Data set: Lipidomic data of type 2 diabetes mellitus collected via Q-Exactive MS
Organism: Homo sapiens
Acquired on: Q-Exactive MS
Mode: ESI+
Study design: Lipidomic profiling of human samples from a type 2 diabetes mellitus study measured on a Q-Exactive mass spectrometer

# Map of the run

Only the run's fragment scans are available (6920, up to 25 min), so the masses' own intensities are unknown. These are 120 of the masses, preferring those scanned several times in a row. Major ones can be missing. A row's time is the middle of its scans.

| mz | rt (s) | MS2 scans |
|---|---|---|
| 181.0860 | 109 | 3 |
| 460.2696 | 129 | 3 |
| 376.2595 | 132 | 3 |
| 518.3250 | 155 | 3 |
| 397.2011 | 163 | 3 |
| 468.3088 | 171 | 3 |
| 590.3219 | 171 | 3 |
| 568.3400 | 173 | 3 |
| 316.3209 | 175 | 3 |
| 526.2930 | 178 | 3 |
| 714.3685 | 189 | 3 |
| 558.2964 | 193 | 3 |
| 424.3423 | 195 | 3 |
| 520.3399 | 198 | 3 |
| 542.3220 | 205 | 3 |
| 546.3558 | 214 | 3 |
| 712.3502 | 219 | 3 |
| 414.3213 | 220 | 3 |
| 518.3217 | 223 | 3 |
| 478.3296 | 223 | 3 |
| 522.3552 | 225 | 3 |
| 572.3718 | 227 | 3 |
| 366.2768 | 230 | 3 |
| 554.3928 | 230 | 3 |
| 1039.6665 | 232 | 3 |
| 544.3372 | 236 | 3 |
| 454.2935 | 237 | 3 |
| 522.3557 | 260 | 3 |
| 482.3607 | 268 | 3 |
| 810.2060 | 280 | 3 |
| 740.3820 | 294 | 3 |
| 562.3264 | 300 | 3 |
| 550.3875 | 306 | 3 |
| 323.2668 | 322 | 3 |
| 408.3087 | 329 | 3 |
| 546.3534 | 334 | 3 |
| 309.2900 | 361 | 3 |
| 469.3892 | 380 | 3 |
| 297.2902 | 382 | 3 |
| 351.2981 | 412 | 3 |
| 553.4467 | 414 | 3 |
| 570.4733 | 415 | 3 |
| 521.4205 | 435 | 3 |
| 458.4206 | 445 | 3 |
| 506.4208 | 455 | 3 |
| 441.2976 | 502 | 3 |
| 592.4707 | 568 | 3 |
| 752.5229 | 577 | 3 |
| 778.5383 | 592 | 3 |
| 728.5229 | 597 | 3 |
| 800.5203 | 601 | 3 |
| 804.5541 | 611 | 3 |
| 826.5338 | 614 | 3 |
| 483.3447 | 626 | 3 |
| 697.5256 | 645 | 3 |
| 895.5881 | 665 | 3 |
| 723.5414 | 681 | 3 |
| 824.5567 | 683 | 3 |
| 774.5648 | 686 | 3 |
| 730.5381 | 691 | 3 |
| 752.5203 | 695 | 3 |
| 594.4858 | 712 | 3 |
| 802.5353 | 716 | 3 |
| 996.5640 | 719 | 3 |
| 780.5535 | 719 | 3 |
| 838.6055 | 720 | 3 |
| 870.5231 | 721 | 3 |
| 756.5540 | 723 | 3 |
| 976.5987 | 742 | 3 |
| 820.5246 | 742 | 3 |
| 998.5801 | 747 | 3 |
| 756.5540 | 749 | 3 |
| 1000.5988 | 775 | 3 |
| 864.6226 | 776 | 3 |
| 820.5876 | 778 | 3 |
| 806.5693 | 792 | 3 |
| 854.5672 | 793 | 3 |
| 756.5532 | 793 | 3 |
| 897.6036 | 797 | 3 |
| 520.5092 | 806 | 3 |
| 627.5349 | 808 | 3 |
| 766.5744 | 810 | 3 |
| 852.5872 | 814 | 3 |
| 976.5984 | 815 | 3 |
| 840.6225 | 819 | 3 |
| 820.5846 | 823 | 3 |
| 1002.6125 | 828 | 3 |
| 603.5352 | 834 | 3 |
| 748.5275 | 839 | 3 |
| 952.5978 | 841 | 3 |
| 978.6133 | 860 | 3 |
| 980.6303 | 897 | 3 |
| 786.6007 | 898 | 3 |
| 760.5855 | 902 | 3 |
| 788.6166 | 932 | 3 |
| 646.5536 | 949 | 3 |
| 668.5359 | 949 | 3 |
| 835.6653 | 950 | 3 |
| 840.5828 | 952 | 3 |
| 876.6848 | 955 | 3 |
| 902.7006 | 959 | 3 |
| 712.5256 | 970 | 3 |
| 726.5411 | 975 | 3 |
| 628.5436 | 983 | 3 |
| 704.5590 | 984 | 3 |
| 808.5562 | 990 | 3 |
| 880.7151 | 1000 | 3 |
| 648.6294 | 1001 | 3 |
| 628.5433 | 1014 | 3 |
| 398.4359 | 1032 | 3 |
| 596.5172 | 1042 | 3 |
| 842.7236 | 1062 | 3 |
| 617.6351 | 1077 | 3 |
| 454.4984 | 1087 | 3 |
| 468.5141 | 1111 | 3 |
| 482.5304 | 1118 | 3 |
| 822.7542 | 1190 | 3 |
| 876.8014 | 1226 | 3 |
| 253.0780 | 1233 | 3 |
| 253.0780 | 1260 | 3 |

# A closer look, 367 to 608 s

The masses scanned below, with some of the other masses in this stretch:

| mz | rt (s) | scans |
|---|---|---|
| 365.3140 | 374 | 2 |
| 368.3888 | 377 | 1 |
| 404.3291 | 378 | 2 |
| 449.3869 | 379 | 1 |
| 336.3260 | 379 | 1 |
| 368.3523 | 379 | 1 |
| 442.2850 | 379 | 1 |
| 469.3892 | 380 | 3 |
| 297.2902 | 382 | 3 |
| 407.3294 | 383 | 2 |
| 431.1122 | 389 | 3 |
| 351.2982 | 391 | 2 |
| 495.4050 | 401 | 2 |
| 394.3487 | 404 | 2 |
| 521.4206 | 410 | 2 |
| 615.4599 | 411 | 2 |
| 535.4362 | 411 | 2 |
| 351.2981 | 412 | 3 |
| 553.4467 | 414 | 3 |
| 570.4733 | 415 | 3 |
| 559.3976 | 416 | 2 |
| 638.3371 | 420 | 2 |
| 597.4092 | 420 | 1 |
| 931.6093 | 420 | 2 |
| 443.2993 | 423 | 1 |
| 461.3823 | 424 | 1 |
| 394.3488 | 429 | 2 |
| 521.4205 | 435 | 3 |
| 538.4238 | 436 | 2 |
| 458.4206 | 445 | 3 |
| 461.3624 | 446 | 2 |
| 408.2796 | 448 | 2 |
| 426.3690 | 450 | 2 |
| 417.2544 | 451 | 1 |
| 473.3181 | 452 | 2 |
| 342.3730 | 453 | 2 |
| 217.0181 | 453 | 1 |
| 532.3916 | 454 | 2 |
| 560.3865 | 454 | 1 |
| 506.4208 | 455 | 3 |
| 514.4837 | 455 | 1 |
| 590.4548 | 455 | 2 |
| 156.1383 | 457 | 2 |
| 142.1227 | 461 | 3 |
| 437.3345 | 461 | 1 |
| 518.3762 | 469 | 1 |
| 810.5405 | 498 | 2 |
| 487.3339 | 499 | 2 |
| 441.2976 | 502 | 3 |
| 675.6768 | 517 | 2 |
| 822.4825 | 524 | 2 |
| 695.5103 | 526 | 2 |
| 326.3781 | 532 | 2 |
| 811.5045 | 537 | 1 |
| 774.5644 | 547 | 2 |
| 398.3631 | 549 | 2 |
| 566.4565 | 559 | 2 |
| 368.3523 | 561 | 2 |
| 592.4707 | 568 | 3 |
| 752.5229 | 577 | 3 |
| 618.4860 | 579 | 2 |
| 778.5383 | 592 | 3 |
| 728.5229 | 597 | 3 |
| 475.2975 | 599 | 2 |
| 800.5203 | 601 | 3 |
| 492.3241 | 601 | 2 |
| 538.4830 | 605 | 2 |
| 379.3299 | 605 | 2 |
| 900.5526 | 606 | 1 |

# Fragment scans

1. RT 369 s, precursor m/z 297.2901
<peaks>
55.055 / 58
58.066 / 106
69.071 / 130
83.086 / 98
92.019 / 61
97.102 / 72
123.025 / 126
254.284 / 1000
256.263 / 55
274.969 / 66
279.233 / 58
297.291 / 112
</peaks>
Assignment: [M+H]+ of C18H36N2O; a weak lead is [(Z)-heptadec-8-enyl]urea, CCCCCCCCC=CCCCCCCCNC(N)=O or something close to it. (p = 0.53).
Peaks:
  55.055: C4H7+
  58.066: C3H8N+
  69.071: C5H9+
  83.086: C6H11+
  97.102: C7H13+
  254.284: C17H36N+ loss of HNCO
  297.291: C18H37N2O+ (precursor)

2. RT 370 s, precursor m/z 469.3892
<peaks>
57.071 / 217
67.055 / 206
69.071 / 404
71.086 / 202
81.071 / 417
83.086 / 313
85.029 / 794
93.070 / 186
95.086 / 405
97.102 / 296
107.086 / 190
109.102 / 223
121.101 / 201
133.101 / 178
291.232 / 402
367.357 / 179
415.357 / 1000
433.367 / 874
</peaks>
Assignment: Best ion formula, uncertain: C28H53O5+. A better scan would help confirm this. (p = 0.72).
Peaks:
  57.071: C4H9+
  67.055: C5H7+
  69.071: C5H9+
  71.086: C5H11+
  81.071: C6H9+
  83.086: C6H11+
  85.029: C4H5O2+
  93.070: C7H9+
  95.086: C7H11+
  97.102: C7H13+
  107.086: C8H11+
  109.102: C8H13+
  121.101: C9H13+
  133.101: C10H13+
  415.357: C28H47O2+ loss of 3 H2O

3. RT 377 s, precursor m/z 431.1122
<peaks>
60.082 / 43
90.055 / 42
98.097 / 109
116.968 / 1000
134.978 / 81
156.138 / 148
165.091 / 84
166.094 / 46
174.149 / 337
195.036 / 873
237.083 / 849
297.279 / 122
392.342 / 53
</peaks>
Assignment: Fragments with one fitting formula: 174.149 C9H20NO2+, 98.097 C6H12N+. Formula: undetermined. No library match.

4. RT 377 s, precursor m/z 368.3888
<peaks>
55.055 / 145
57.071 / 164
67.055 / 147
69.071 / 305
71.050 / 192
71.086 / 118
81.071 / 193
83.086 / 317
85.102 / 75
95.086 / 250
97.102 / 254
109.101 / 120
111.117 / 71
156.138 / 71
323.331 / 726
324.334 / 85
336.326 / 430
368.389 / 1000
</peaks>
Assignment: Ion formula C24H50NO+; adduct and structure open. (p = 0.92).
Peaks:
  55.055: C4H7+
  57.071: C4H9+
  67.055: C5H7+
  69.071: C5H9+
  71.050: C4H7O+
  71.086: C5H11+
  81.071: C6H9+
  83.086: C6H11+
  85.102: C6H13+
  95.086: C7H11+
  97.102: C7H13+
  109.101: C8H13+
  111.117: C8H15+
  156.138: C9H18NO+
  368.389: C24H50NO+ (precursor)

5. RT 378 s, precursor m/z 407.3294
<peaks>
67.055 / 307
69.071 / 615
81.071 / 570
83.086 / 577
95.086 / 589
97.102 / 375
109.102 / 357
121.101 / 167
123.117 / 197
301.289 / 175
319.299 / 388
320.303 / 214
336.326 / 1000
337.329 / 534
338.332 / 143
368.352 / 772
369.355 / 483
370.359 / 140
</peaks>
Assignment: Fragments with one fitting formula: 123.117 C9H15+, 121.101 C9H13+, 109.102 C8H13+, 97.102 C7H13+, 95.086 C7H11+, 83.086 C6H11+, 81.071 C6H9+, 69.071 C5H9+. Formula: undetermined. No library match.

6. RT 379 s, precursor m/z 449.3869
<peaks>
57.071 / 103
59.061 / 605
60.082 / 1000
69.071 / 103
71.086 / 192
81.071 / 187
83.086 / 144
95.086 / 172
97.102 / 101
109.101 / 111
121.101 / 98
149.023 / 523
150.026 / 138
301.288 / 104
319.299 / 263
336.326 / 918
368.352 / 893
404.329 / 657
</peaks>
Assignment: Fragments with one fitting formula: 149.023 C8H5O3+, 121.101 C9H13+, 109.101 C8H13+, 97.102 C7H13+, 95.086 C7H11+, 83.086 C6H11+, 81.071 C6H9+, 71.086 C5H11+. Commonly read as 149.023 (phthalate), though other structures fit. Formula: undetermined. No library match.

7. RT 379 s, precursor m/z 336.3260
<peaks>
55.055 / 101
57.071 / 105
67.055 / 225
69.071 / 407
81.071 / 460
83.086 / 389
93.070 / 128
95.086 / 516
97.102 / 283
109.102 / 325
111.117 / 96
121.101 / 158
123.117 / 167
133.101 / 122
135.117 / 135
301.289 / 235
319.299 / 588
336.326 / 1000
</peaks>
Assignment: Ion formula C22H42NO+; adduct and structure open. (p = 0.99).
Peaks:
  55.055: C4H7+
  57.071: C4H9+
  67.055: C5H7+
  69.071: C5H9+
  81.071: C6H9+
  83.086: C6H11+
  93.070: C7H9+
  95.086: C7H11+
  97.102: C7H13+
  109.102: C8H13+
  111.117: C8H15+
  121.101: C9H13+
  123.117: C9H15+
  133.101: C10H13+
  135.117: C10H15+
  336.326: C22H42NO+ (precursor)

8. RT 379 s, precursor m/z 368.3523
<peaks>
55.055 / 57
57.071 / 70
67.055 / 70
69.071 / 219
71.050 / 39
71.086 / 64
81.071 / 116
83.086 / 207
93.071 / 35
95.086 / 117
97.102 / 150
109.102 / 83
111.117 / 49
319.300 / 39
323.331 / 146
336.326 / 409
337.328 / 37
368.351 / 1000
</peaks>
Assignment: Neutral losses: CH3NO to 323.331. Fragments with one fitting formula: 111.117 C8H15+, 109.102 C8H13+, 97.102 C7H13+, 95.086 C7H11+, 93.071 C7H9+, 83.086 C6H11+, 81.071 C6H9+, 71.086 C5H11+, 71.050 C4H7O+, 69.071 C5H9+, 67.055 C5H7+. Formula: undetermined. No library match.

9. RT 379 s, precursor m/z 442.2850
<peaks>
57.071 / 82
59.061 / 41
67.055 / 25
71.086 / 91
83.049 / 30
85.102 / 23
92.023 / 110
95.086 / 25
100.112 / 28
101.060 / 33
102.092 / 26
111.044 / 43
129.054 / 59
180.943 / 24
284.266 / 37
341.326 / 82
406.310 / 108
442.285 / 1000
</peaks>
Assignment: Neutral losses: HCl to 406.310. Fragments with one fitting formula: 111.044 C6H7O2+, 102.092 C5H12NO+, 101.060 C5H9O2+, 100.112 C6H14N+, 95.086 C7H11+, 85.102 C6H13+, 83.049 C5H7O+, 71.086 C5H11+, 67.055 C5H7+. Formula: undetermined. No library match.

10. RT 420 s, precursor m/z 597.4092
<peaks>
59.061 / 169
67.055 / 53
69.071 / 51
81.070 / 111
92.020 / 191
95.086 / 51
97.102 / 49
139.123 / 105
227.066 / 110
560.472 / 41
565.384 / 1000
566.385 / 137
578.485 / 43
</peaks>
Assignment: Neutral losses: CH4O to 565.384. Fragments with one fitting formula: 139.123 C8H15N2+, 95.086 C7H11+, 81.070 C6H9+. Formula: undetermined. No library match.

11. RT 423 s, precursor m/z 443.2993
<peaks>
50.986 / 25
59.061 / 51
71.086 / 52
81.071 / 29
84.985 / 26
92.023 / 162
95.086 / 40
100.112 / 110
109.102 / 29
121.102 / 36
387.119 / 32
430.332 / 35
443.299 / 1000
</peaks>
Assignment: Fragments with one fitting formula: 121.102 C9H13+, 109.102 C8H13+, 100.112 C6H14N+, 95.086 C7H11+, 81.071 C6H9+, 71.086 C5H11+. Formula: undetermined. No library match.

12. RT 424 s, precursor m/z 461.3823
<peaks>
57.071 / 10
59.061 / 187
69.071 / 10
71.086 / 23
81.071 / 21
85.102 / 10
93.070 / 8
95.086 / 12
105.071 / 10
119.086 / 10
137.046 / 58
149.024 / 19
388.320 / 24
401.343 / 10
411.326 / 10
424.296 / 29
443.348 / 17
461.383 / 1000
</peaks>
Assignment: Fragments with one fitting formula: 119.086 C9H11+, 105.071 C8H9+, 95.086 C7H11+, 85.102 C6H13+, 81.071 C6H9+, 71.086 C5H11+, 69.071 C5H9+. Formula: undetermined. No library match.

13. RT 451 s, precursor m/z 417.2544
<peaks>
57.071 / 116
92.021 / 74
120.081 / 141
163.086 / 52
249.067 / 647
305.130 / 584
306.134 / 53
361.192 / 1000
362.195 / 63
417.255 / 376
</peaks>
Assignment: Neutral losses: C4H8 to 361.192. Fragments with one fitting formula: 120.081 C8H10N+. Candidate ion formulas, none certain: C27H33N2O2+ 0.47. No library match.

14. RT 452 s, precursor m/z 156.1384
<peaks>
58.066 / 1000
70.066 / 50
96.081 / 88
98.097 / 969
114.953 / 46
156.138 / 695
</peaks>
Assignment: [M+H]+ of C9H17NO; best candidate, uncertain: Triacetonamine, CC1(C)CC(=O)CC(C)(C)N1. (p = 0.66).
Peaks:
  58.066: C3H8N+ loss of C6H10O
  70.066: C4H8N+ loss of C5H10O
  96.081: C6H10N+ loss of C3H8O
  98.097: C6H12N+ loss of C3H6O
  156.138: C9H18NO+ (precursor)
Candidates for C9H17NO [M+H]+, with the chance of each:
  0.66 Triacetonamine, CC1(C)CC(=O)CC(C)(C)N1
  0.34 other

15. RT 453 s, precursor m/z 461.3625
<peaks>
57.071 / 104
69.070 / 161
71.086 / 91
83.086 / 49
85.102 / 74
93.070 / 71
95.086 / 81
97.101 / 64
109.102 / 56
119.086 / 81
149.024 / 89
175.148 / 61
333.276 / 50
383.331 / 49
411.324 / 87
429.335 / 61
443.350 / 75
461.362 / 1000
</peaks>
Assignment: Best ion formula, uncertain: C29H49O4+. (p = 0.88).
Peaks:
  57.071: C4H9+
  69.070: C5H9+
  71.086: C5H11+
  83.086: C6H11+
  85.102: C6H13+
  93.070: C7H9+
  95.086: C7H11+
  97.101: C7H13+
  109.102: C8H13+
  119.086: C9H11+
  149.024: C8H5O3+
  175.148: C13H19+
  383.331: C27H43O+ loss of C2H6O3
  461.362: C29H49O4+ (precursor)

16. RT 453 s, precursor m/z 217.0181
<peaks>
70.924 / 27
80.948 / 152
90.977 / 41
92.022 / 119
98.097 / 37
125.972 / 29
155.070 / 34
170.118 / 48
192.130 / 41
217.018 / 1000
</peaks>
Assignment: Likely inorganic or metal-containing ion. A better scan would help confirm this. (p = 0.78)

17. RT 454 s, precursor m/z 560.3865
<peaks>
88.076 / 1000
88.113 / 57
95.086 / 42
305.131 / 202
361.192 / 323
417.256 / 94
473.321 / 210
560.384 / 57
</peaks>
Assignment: Fragments with one fitting formula: 88.113 C5H14N+, 88.076 C4H10NO+. Formula: undetermined. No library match.

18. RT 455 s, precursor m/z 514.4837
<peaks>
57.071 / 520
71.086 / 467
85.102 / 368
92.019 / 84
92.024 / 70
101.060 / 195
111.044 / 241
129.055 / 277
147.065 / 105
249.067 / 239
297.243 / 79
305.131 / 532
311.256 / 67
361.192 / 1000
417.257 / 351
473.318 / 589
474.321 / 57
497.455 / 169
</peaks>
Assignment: Best ion formula, uncertain: C31H64NO4+. Another ion of the same compound would help confirm this. Some main peaks are unassigned, so the spectrum may be mixed.

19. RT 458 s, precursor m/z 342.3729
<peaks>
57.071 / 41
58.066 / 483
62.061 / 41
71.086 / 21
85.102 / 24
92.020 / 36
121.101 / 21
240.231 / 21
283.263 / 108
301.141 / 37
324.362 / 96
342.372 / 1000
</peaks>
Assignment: Fragments with one fitting formula: 62.061 C2H8NO+, 57.071 C4H9+. Formula: undetermined. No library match.

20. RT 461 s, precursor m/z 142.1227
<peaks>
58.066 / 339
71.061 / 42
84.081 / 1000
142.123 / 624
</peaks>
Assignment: C8H16NO+; most likely C8H15NO as [M+H]+. No structure assigned. (p = 0.72).
Peaks:
  58.066: C3H8N+ loss of C5H8O
  84.081: C5H10N+ loss of C3H6O
  142.123: C8H16NO+ (precursor)

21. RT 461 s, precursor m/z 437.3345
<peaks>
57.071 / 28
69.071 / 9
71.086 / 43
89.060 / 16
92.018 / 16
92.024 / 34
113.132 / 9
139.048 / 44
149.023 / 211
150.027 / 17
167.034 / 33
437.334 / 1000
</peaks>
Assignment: Fragments with one fitting formula: 89.060 C4H9O2+, 71.086 C5H11+. Formula: undetermined. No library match.

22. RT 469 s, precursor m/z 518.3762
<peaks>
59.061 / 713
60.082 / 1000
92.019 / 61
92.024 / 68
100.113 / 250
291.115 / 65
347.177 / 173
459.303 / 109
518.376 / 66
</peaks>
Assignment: Neutral losses: C3H9N to 459.303. Fragments with one fitting formula: 100.113 C6H14N+, 92.024 C4H2N3+. Formula: undetermined. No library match.

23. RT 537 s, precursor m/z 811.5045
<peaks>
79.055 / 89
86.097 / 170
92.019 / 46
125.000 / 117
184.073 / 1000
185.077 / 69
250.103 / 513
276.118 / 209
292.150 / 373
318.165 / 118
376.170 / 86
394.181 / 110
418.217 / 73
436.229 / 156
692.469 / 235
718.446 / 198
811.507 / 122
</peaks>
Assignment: Fragments with one fitting formula: 86.097 C5H12N+, 79.055 C6H7+. Formula: undetermined. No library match.

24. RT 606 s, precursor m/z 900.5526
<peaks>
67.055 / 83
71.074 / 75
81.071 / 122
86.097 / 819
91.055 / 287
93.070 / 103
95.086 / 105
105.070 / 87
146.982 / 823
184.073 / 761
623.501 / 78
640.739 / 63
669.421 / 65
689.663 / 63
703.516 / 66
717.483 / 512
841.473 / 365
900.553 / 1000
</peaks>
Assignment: Best ion formula, uncertain: C52H80NNaO8P+. (p = 0.88). Likely class: Glycerophospholipids.
Peaks:
  67.055: C5H7+
  81.071: C6H9+
  86.097: C5H12N+
  91.055: C7H7+
  93.070: C7H9+
  95.086: C7H11+
  105.070: C8H9+
  146.982: C2H5NaO4P+
  900.553: C52H80NNaO8P+ (precursor)

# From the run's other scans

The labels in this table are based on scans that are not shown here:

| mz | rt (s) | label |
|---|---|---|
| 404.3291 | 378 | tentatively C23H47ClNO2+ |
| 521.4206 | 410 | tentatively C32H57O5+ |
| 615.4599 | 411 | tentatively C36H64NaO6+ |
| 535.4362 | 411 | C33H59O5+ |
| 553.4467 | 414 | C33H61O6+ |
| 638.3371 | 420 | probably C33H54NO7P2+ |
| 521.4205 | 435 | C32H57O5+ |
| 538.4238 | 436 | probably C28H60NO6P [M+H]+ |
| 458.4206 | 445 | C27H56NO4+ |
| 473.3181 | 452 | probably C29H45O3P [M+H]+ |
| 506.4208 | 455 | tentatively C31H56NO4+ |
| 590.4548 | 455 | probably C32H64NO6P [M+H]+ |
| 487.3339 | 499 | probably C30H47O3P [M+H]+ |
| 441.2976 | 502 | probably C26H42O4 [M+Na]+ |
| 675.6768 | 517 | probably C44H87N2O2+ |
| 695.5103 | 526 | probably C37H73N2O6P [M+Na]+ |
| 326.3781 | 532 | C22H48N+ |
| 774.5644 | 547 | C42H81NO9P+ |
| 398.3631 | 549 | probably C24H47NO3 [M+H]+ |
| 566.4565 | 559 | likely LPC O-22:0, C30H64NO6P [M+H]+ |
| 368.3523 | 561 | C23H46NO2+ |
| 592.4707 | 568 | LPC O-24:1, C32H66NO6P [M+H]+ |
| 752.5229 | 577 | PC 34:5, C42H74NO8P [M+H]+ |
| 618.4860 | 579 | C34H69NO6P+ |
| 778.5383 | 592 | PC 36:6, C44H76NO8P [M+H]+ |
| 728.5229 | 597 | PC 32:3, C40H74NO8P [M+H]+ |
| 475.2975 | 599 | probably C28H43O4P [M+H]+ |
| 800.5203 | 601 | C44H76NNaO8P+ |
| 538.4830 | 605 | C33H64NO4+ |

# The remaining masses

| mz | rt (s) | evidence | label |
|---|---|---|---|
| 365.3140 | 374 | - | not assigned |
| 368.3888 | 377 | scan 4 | C24H50NO+ |
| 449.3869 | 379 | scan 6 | not assigned |
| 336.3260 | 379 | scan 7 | C22H42NO+ |
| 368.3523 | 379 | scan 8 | not assigned |
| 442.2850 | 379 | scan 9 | not assigned |
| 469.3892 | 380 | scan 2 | tentatively C28H53O5+ |
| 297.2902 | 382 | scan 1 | tentatively [(Z)-heptadec-8-enyl]urea or an isomer, C18H36N2O [M+H]+ |
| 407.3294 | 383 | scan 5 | not assigned |
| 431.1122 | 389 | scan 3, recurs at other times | not assigned (perhaps background, or a peak's tail) |
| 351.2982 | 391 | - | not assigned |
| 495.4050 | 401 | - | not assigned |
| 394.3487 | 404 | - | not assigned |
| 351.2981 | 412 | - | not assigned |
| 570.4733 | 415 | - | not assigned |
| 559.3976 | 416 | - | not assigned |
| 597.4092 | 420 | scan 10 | not assigned |
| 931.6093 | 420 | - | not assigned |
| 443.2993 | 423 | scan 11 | not assigned |
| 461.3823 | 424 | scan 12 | not assigned |
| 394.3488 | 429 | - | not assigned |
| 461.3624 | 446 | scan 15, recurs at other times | tentatively C29H49O4+ (perhaps background, or a peak's tail) |
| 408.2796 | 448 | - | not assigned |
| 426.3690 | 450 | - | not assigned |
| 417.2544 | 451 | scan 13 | not assigned |
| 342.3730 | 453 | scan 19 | not assigned |
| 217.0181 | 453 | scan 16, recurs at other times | probably an inorganic or metal-containing ion (perhaps background, or a peak's tail) |
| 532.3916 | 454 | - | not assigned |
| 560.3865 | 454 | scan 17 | not assigned |
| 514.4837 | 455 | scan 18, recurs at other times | tentatively C31H64NO4+ (the spectrum may be mixed) (perhaps background, or a peak's tail) |
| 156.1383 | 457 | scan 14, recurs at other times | tentatively Triacetonamine, C9H17NO [M+H]+, usually a lab contaminant (perhaps background, or a peak's tail) |
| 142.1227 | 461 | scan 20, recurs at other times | probably C8H15NO [M+H]+ (perhaps background, or a peak's tail) |
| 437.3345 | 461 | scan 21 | not assigned |
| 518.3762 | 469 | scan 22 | not assigned |
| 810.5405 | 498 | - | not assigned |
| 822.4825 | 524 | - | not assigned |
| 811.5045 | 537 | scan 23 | not assigned |
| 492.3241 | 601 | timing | probably [M+NH4]+ of the molecule that gives 475.2975 (C28H43O4P) |
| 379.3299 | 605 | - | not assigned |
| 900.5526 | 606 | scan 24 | tentatively C52H80NNaO8P+ |

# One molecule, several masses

- At 599 s, 2 masses probably come from one molecule, C28H43O4P: 475.2975 [M+H]+ and 492.3241 [M+NH4]+.